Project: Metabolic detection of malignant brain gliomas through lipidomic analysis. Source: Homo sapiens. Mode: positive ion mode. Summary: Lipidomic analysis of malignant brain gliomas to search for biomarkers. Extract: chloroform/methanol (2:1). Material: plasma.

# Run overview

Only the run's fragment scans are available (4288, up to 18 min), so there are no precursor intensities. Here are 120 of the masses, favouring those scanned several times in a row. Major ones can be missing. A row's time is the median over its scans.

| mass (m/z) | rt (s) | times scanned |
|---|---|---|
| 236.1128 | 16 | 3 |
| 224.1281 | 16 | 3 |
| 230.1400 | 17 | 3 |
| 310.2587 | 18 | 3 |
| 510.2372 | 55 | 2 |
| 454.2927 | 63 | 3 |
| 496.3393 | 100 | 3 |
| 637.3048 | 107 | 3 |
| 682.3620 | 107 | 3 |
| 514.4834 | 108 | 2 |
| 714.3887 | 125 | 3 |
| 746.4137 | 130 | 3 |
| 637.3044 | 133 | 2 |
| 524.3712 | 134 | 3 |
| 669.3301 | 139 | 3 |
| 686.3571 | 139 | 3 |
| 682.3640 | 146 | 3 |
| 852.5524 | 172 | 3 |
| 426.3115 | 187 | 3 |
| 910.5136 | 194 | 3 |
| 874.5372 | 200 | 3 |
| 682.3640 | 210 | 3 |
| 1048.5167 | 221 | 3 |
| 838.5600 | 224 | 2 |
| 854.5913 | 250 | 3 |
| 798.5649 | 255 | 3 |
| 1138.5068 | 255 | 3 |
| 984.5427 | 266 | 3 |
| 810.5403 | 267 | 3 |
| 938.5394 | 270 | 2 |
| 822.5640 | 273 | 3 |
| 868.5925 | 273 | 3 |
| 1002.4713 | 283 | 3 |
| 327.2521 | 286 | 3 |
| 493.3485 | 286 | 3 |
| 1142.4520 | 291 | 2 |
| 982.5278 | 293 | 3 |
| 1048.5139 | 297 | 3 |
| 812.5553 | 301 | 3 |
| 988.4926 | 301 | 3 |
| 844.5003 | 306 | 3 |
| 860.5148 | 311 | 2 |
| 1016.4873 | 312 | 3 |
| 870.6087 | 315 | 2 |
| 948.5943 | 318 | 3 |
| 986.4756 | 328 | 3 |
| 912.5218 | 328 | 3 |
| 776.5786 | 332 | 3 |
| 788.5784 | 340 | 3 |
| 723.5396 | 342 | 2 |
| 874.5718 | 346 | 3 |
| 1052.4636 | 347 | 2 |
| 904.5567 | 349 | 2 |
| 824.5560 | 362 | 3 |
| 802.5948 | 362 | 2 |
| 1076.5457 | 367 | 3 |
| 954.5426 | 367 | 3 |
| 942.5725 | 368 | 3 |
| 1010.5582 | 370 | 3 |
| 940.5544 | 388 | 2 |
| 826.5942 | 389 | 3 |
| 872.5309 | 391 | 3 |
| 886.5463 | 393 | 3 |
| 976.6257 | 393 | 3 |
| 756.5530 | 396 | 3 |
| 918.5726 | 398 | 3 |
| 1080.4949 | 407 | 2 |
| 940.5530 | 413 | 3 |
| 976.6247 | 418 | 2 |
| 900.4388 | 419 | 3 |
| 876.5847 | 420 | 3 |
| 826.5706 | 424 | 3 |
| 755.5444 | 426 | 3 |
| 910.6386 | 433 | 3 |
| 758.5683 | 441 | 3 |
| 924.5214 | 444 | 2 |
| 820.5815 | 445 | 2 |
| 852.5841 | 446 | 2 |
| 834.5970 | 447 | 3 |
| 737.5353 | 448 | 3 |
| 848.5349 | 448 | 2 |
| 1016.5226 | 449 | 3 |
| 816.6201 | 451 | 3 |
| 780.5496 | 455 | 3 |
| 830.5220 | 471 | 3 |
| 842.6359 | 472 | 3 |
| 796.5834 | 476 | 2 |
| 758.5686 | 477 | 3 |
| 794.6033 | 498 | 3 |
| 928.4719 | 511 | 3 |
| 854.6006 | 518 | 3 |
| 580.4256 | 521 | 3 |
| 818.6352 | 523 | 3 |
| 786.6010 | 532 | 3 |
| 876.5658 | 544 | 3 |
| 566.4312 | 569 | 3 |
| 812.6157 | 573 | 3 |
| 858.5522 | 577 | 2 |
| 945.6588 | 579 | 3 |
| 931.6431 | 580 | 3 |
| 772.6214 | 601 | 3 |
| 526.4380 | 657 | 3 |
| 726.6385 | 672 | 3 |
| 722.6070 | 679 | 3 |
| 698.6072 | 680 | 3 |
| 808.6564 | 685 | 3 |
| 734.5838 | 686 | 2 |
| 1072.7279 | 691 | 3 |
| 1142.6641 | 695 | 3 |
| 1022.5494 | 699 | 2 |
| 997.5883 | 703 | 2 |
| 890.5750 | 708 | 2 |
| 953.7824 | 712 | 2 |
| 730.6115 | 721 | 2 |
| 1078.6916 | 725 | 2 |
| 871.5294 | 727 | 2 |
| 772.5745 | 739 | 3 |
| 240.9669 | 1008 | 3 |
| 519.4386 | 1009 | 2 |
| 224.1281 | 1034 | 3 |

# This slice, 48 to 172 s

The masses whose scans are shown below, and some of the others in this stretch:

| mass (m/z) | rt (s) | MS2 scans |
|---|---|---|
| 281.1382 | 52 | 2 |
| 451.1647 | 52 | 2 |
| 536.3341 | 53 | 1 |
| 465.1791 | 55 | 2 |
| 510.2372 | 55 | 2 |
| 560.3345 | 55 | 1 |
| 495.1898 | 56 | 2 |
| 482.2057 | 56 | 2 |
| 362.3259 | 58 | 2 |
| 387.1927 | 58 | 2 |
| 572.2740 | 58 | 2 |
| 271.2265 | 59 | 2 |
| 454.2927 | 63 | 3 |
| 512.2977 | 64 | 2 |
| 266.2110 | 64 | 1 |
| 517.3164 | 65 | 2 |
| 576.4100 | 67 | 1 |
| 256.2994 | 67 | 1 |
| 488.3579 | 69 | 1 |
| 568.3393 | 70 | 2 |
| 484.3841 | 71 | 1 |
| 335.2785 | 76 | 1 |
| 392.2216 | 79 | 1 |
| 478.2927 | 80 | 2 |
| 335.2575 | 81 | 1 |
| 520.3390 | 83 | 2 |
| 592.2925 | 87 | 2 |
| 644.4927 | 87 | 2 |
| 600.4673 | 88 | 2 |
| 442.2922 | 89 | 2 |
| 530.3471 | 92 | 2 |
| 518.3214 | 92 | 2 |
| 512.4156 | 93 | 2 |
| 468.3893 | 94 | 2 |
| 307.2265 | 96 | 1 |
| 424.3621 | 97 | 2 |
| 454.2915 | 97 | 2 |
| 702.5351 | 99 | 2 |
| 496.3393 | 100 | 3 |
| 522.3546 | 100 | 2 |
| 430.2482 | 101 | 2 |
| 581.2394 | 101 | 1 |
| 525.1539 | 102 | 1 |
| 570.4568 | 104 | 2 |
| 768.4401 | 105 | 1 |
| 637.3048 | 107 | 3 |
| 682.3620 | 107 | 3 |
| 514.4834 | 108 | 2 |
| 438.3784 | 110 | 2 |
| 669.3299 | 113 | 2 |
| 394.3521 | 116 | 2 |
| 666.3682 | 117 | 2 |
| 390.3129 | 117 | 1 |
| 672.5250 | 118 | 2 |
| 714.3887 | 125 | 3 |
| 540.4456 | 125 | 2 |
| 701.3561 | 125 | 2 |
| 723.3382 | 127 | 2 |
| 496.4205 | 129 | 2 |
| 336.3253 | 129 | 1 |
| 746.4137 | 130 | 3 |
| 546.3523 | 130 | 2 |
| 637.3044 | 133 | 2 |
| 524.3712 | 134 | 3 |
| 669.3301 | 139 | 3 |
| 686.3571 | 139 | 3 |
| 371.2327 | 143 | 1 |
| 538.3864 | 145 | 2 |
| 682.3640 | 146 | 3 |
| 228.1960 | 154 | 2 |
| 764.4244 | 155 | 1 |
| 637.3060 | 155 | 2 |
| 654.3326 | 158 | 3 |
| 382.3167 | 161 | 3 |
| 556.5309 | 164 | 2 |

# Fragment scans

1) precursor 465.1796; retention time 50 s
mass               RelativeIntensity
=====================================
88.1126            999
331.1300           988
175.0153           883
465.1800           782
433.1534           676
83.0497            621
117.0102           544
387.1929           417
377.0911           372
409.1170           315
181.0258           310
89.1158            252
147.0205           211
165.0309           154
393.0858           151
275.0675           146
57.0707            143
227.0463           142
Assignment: Tentative composition C20H35O8P2+. This ion alone may not settle the call. Estimated probability 0.66.

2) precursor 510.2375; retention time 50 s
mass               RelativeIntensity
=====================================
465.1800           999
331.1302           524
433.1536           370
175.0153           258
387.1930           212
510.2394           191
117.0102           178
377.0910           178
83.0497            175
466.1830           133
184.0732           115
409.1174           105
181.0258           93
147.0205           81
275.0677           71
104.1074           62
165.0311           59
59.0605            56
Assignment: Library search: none. No confident formula. Losses from the precursor: C2H7N to 465.1800. Small ions: 104.1074 C5H14NO+, 59.0605 C2H7N2+.

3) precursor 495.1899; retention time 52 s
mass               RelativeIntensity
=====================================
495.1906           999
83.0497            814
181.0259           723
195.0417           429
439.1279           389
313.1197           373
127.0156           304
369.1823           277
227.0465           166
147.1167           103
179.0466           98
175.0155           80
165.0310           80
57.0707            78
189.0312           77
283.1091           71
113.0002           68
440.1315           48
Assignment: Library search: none. Ranked ion formulas (unconfirmed): C21H37O9P2+ 0.28. Losses from the precursor: C4H8 to 439.1279. Small ions: 147.1167 C11H15+, 57.0707 C4H9+.

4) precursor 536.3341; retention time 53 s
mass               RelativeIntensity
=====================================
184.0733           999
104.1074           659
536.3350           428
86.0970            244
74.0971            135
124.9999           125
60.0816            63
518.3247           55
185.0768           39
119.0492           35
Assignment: Tentatively the lipid LPC 18:2;O (C26H50NO8P, [M+H]+). Estimated probability 0.95.

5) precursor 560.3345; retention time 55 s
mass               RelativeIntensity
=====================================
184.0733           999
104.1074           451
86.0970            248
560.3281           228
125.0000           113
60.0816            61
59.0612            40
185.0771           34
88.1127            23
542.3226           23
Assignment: Likely formula C28H50NO8P ([M+H]+, ion C28H51NO8P+). Estimated probability 0.98. Likely class: Glycerophospholipids.

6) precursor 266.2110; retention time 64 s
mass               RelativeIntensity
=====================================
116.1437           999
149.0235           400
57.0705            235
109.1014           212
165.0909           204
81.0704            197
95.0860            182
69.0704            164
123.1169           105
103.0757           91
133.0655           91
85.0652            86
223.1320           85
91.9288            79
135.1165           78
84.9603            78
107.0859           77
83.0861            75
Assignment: Composition C16H28NO2+; not identified further. Estimated probability 0.98.

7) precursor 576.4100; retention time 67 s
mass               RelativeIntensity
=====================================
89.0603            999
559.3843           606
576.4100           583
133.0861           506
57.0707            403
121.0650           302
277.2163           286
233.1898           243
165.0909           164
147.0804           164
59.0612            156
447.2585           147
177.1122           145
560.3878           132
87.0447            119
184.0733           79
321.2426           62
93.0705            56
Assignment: Composition C30H58NO9+; not identified further. Estimated probability 1.00.

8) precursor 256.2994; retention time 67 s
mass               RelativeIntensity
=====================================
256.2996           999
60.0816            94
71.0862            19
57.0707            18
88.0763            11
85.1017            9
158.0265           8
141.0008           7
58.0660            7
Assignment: Trimethyltetradecylammonium, CCCCCCCCCCCCCC[N+](C)(C)C or a close isomer (C17H38N, [M]+). Estimated probability 0.93. Likely class: Organonitrogen compounds.

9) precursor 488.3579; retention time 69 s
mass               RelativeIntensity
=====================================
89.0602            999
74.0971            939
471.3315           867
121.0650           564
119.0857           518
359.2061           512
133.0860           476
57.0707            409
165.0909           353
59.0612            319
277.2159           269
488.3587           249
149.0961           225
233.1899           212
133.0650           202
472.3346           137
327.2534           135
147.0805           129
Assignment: Composition C26H50NO7+; not identified further. Estimated probability 1.00.

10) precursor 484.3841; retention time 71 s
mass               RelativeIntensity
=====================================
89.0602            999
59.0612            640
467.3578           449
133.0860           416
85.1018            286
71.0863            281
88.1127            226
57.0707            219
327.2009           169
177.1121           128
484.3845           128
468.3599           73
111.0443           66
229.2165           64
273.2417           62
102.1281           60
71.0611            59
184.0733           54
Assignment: Composition C24H54NO8+; not identified further. Estimated probability 1.00. Likely class: Organooxygen compounds.

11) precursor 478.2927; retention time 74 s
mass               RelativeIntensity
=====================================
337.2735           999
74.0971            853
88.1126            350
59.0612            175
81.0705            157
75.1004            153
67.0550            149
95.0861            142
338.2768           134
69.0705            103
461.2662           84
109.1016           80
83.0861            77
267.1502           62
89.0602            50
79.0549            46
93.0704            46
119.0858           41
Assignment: LPE 18:2, C23H44NO7P, [M+H]+; lysophosphatidylethanolamine by its class-specific fragments.

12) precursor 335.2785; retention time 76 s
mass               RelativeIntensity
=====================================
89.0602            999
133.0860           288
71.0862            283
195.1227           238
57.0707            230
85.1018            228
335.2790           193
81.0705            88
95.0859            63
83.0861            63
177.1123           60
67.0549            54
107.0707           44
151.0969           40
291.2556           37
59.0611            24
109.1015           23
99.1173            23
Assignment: Composition C18H39O5+; not identified further. Estimated probability 1.00. Likely class: Organooxygen compounds.

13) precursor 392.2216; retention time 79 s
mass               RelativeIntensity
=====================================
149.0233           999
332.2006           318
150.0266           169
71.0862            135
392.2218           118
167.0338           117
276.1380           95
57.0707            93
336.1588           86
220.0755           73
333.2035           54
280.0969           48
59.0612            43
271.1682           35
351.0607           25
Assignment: Likely formula C23H31NO3 ([M+Na]+, ion C23H31NNaO3+). Estimated probability 0.71.
Structure candidates for C23H31NO3 [M+Na]+, most likely first: O=C(C=CC=CCCCCCCc1ccc2c(c1)OCO2)N1CCCCC1 0.24; something else 0.76

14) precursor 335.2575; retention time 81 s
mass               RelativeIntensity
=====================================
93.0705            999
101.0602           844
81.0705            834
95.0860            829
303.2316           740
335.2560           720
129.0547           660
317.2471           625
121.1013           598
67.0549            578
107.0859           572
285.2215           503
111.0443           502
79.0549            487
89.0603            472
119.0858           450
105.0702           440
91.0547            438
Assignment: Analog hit: FA 20:4;O | [M+H]+ | delta +14.0157 | +CH2. Formula C21H34O3, [M+H]+. Likely change: one more CH2 (methylated form or homolog). The scaffold is a hypothesis.

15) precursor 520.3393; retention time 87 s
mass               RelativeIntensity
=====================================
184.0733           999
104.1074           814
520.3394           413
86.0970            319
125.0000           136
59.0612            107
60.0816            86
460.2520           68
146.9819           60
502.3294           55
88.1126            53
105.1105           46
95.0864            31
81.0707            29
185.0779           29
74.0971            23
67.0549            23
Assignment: Likely formula C26H50NO7P ([M+H]+, ion C26H51NO7P+). Estimated probability 0.96. Likely class: Glycerophospholipids.

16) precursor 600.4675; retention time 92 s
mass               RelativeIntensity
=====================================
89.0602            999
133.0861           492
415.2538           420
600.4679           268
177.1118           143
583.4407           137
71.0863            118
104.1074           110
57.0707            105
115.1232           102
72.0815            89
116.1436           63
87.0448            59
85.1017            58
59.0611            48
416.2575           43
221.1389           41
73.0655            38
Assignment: Composition C30H66NO10+; not identified further. Estimated probability 0.99. Likely class: Organooxygen compounds.

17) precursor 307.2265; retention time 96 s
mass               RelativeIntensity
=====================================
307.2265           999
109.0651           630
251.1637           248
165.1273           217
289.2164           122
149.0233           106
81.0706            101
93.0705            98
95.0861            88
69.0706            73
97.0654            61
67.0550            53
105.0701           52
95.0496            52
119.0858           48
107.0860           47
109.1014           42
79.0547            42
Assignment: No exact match. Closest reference: FA 18:2;O ([M+H-H2O]+ 279.2319), shifted by +27.9949 (+CO). Ion formula C19H31O3+. The formula is firmer than the structure.

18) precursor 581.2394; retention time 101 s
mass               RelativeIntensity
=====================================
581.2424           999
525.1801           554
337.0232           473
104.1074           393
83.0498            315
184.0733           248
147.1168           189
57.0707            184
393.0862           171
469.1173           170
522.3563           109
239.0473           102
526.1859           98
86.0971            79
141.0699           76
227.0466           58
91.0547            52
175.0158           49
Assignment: Precursor ion composition C19H38N6NaO13+; no structure assigned.

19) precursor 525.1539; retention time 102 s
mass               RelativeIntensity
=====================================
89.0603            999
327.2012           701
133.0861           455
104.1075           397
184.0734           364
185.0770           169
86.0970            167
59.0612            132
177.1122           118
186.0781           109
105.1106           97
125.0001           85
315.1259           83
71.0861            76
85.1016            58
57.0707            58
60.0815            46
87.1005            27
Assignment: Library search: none. No confident formula. Small ions: 104.1075 C5H14NO+, 89.0603 C4H9O2+, 86.0970 C5H12N+, 71.0861 C5H11+, 59.0612 C2H7N2+. Often a marker: 104.1075 (choline), 89.0603 (polyethylene glycol unit); isomers are possible.

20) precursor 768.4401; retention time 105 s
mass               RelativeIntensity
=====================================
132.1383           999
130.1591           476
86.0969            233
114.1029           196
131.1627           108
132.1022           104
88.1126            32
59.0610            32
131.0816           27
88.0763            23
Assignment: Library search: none. No confident formula. Small ions: 132.1383 C7H18NO+, 130.1591 C8H20N+, 86.0969 C5H12N+.

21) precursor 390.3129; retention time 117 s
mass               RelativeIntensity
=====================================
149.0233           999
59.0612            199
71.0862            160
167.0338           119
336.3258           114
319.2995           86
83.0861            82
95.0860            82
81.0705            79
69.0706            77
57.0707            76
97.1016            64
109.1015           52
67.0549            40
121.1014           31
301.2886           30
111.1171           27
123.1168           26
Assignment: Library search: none. No confident formula. Small ions: 95.0860 C7H11+, 83.0861 C6H11+, 81.0705 C6H9+, 71.0862 C5H11+, 59.0612 C2H7N2+.

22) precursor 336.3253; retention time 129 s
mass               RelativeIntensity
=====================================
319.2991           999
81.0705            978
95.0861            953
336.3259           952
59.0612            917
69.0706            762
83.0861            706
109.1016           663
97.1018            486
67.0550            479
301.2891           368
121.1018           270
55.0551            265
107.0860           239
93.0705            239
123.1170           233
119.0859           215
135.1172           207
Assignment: Tentative composition C22H42NO+. This ion alone may not settle the call. Estimated probability 0.69.

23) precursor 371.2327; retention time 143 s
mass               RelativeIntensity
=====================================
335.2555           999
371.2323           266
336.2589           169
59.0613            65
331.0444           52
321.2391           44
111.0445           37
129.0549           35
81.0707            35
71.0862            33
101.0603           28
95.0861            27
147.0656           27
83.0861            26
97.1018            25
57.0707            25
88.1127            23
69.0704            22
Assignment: Likely formula C19H37ClO3 ([M+Na]+, ion C19H37ClNaO3+). Estimated probability 0.91.
Structure candidates for C19H37ClO3 [M+Na]+, most likely first: methyl 9-chloro-10-hydroxyoctadecanoate, CCCCCCCCC(O)C(Cl)CCCCCCCC(=O)OC 0.11; methyl 10-chloro-9-hydroxyoctadecanoate, CCCCCCCCC(Cl)C(O)CCCCCCCC(=O)OC 0.09; (3-chloro-2-hydroxypropyl) hexadecanoate, CCCCCCCCCCCCCCCC(=O)OCC(O)CCl 0.08; methyl 11-chloro-12-hydroxyoctadecanoate, CCCCCCC(O)C(Cl)CCCCCCCCCC(=O)OC 0.06; methyl 12-chloro-11-hydroxyoctadecanoate, CCCCCCC(Cl)C(O)CCCCCCCCCC(=O)OC 0.05; something else 0.61

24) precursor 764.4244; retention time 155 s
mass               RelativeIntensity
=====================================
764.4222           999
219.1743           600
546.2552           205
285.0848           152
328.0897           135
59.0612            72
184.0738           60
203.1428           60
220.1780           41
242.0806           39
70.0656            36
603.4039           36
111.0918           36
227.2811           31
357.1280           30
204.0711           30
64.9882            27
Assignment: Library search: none. No confident formula. Small ions: 111.0918 C6H11N2+, 70.0656 C4H8N+, 59.0612 C2H7N2+.

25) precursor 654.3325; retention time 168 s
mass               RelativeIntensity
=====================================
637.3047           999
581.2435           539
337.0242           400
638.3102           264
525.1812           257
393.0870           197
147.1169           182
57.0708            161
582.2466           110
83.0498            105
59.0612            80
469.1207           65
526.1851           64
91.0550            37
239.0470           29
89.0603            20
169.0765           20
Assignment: Tentative composition C33H54NO8P2+. Estimated probability 0.79.
Structure candidates for C33H50O8P2 [M+NH4]+, most likely first: CC(C)(C)c1ccc(OP2(=O)OCC3(CO2)COP(=O)(Oc2ccc(C(C)(C)C)cc2C(C)(C)C)OC3)c(C(C)(C)C)c1 0.51; something else 0.49

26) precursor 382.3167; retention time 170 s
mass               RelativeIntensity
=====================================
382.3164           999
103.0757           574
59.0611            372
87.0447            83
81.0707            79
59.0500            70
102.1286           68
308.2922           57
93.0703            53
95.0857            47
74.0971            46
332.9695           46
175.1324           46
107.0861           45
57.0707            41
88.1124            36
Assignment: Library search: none. Ranked ion formulas (unconfirmed): C20H40N5O2+ 0.42. Small ions: 102.1286 C6H16N+, 87.0447 C4H7O2+, 81.0707 C6H9+, 59.0611 C2H7N2+, 59.0500 C3H7O+.

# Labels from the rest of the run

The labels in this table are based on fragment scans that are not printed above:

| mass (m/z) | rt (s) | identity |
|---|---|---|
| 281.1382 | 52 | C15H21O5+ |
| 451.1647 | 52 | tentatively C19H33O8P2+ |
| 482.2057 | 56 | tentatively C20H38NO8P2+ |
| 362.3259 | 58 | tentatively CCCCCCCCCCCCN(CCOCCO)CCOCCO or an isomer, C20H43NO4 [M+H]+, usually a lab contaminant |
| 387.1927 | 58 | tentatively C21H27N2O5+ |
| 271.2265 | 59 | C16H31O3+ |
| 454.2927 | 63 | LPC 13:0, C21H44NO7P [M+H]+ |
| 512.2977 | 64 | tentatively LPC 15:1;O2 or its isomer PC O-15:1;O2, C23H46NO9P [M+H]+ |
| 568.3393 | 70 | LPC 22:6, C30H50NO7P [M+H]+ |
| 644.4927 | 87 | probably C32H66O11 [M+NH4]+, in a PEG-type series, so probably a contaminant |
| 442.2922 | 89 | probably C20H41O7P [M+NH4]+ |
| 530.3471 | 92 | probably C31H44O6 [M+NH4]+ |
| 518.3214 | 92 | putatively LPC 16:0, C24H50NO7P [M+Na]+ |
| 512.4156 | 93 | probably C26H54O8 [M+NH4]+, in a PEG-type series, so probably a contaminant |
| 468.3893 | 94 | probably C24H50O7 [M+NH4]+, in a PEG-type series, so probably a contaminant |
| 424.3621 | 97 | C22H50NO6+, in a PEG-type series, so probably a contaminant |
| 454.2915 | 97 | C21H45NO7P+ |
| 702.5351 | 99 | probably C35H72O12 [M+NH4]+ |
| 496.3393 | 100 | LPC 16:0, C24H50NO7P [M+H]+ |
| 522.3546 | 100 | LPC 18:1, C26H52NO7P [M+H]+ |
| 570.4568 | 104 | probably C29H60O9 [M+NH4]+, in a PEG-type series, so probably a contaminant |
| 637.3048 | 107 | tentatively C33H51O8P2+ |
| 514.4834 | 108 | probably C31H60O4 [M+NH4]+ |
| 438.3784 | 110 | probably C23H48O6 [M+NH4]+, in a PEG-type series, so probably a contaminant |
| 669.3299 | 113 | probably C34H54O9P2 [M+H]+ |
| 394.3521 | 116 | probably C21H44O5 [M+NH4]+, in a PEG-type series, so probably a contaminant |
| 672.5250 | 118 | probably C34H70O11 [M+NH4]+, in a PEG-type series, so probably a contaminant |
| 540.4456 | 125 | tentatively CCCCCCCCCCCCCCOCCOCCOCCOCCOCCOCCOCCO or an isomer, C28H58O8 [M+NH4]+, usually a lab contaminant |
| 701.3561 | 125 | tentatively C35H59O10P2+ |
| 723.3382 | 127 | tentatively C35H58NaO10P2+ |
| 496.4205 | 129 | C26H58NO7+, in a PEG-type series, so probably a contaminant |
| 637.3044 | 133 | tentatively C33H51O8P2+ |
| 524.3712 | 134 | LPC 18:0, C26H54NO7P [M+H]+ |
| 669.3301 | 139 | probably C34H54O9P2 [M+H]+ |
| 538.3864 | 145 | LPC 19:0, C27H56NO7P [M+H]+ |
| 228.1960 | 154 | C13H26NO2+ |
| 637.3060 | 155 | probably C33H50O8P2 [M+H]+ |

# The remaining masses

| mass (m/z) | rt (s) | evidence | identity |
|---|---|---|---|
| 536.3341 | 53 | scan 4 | tentatively LPC 18:2;O, C26H50NO8P [M+H]+ |
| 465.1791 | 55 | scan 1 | tentatively C20H35O8P2+ |
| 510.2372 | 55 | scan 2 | unassigned |
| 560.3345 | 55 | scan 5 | probably C28H50NO8P [M+H]+ |
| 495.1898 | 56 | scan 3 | unassigned |
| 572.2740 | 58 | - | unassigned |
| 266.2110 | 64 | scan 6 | C16H28NO2+ |
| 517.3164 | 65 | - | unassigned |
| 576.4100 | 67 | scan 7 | C30H58NO9+ |
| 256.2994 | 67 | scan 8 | Trimethyltetradecylammonium or an isomer, C17H38N [M]+, usually a lab contaminant |
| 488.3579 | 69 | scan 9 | C26H50NO7+ |
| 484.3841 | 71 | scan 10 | C24H54NO8+ |
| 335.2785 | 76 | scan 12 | C18H39O5+ |
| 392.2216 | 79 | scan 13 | probably C23H31NO3 [M+Na]+ |
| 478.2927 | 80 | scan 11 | LPE 18:2, C23H44NO7P [M+H]+ |
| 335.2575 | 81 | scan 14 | probably C21H34O3 [M+H]+ |
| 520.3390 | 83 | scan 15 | probably C26H50NO7P [M+H]+ |
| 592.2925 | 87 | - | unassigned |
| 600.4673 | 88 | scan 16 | C30H66NO10+, in a PEG-type series, so probably a contaminant |
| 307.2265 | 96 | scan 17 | C19H31O3+ |
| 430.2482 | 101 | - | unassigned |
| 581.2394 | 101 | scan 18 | C19H38N6NaO13+ |
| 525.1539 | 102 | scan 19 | unassigned |
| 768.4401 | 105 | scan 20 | unassigned |
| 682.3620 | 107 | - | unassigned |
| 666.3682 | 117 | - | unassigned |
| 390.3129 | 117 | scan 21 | unassigned |
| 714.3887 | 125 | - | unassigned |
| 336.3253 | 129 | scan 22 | tentatively C22H42NO+ |
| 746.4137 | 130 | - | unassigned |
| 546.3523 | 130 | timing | probably [M+Na]+ of the molecule that gives 524.3712 (LPC 18:0) |
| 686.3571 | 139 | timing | probably [M+NH4]+ of the molecule that gives 669.3301 (C34H54O9P2) |
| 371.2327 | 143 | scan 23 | probably C19H37ClO3 [M+Na]+ |
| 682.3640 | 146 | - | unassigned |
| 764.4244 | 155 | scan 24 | unassigned |
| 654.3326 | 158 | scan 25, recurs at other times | tentatively C33H54NO8P2+ (perhaps background, or a peak's tail) |
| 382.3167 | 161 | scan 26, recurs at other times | unassigned (perhaps background, or a peak's tail) |
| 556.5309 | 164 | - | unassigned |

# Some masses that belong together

- At 134 s, 2 masses probably come from one molecule, LPC 18:0 (C26H54NO7P): 524.3712 [M+H]+ and 546.3523 [M+Na]+.
- At 139 s, 2 masses probably come from one molecule, C34H54O9P2: 669.3301 [M+H]+ and 686.3571 [M+NH4]+.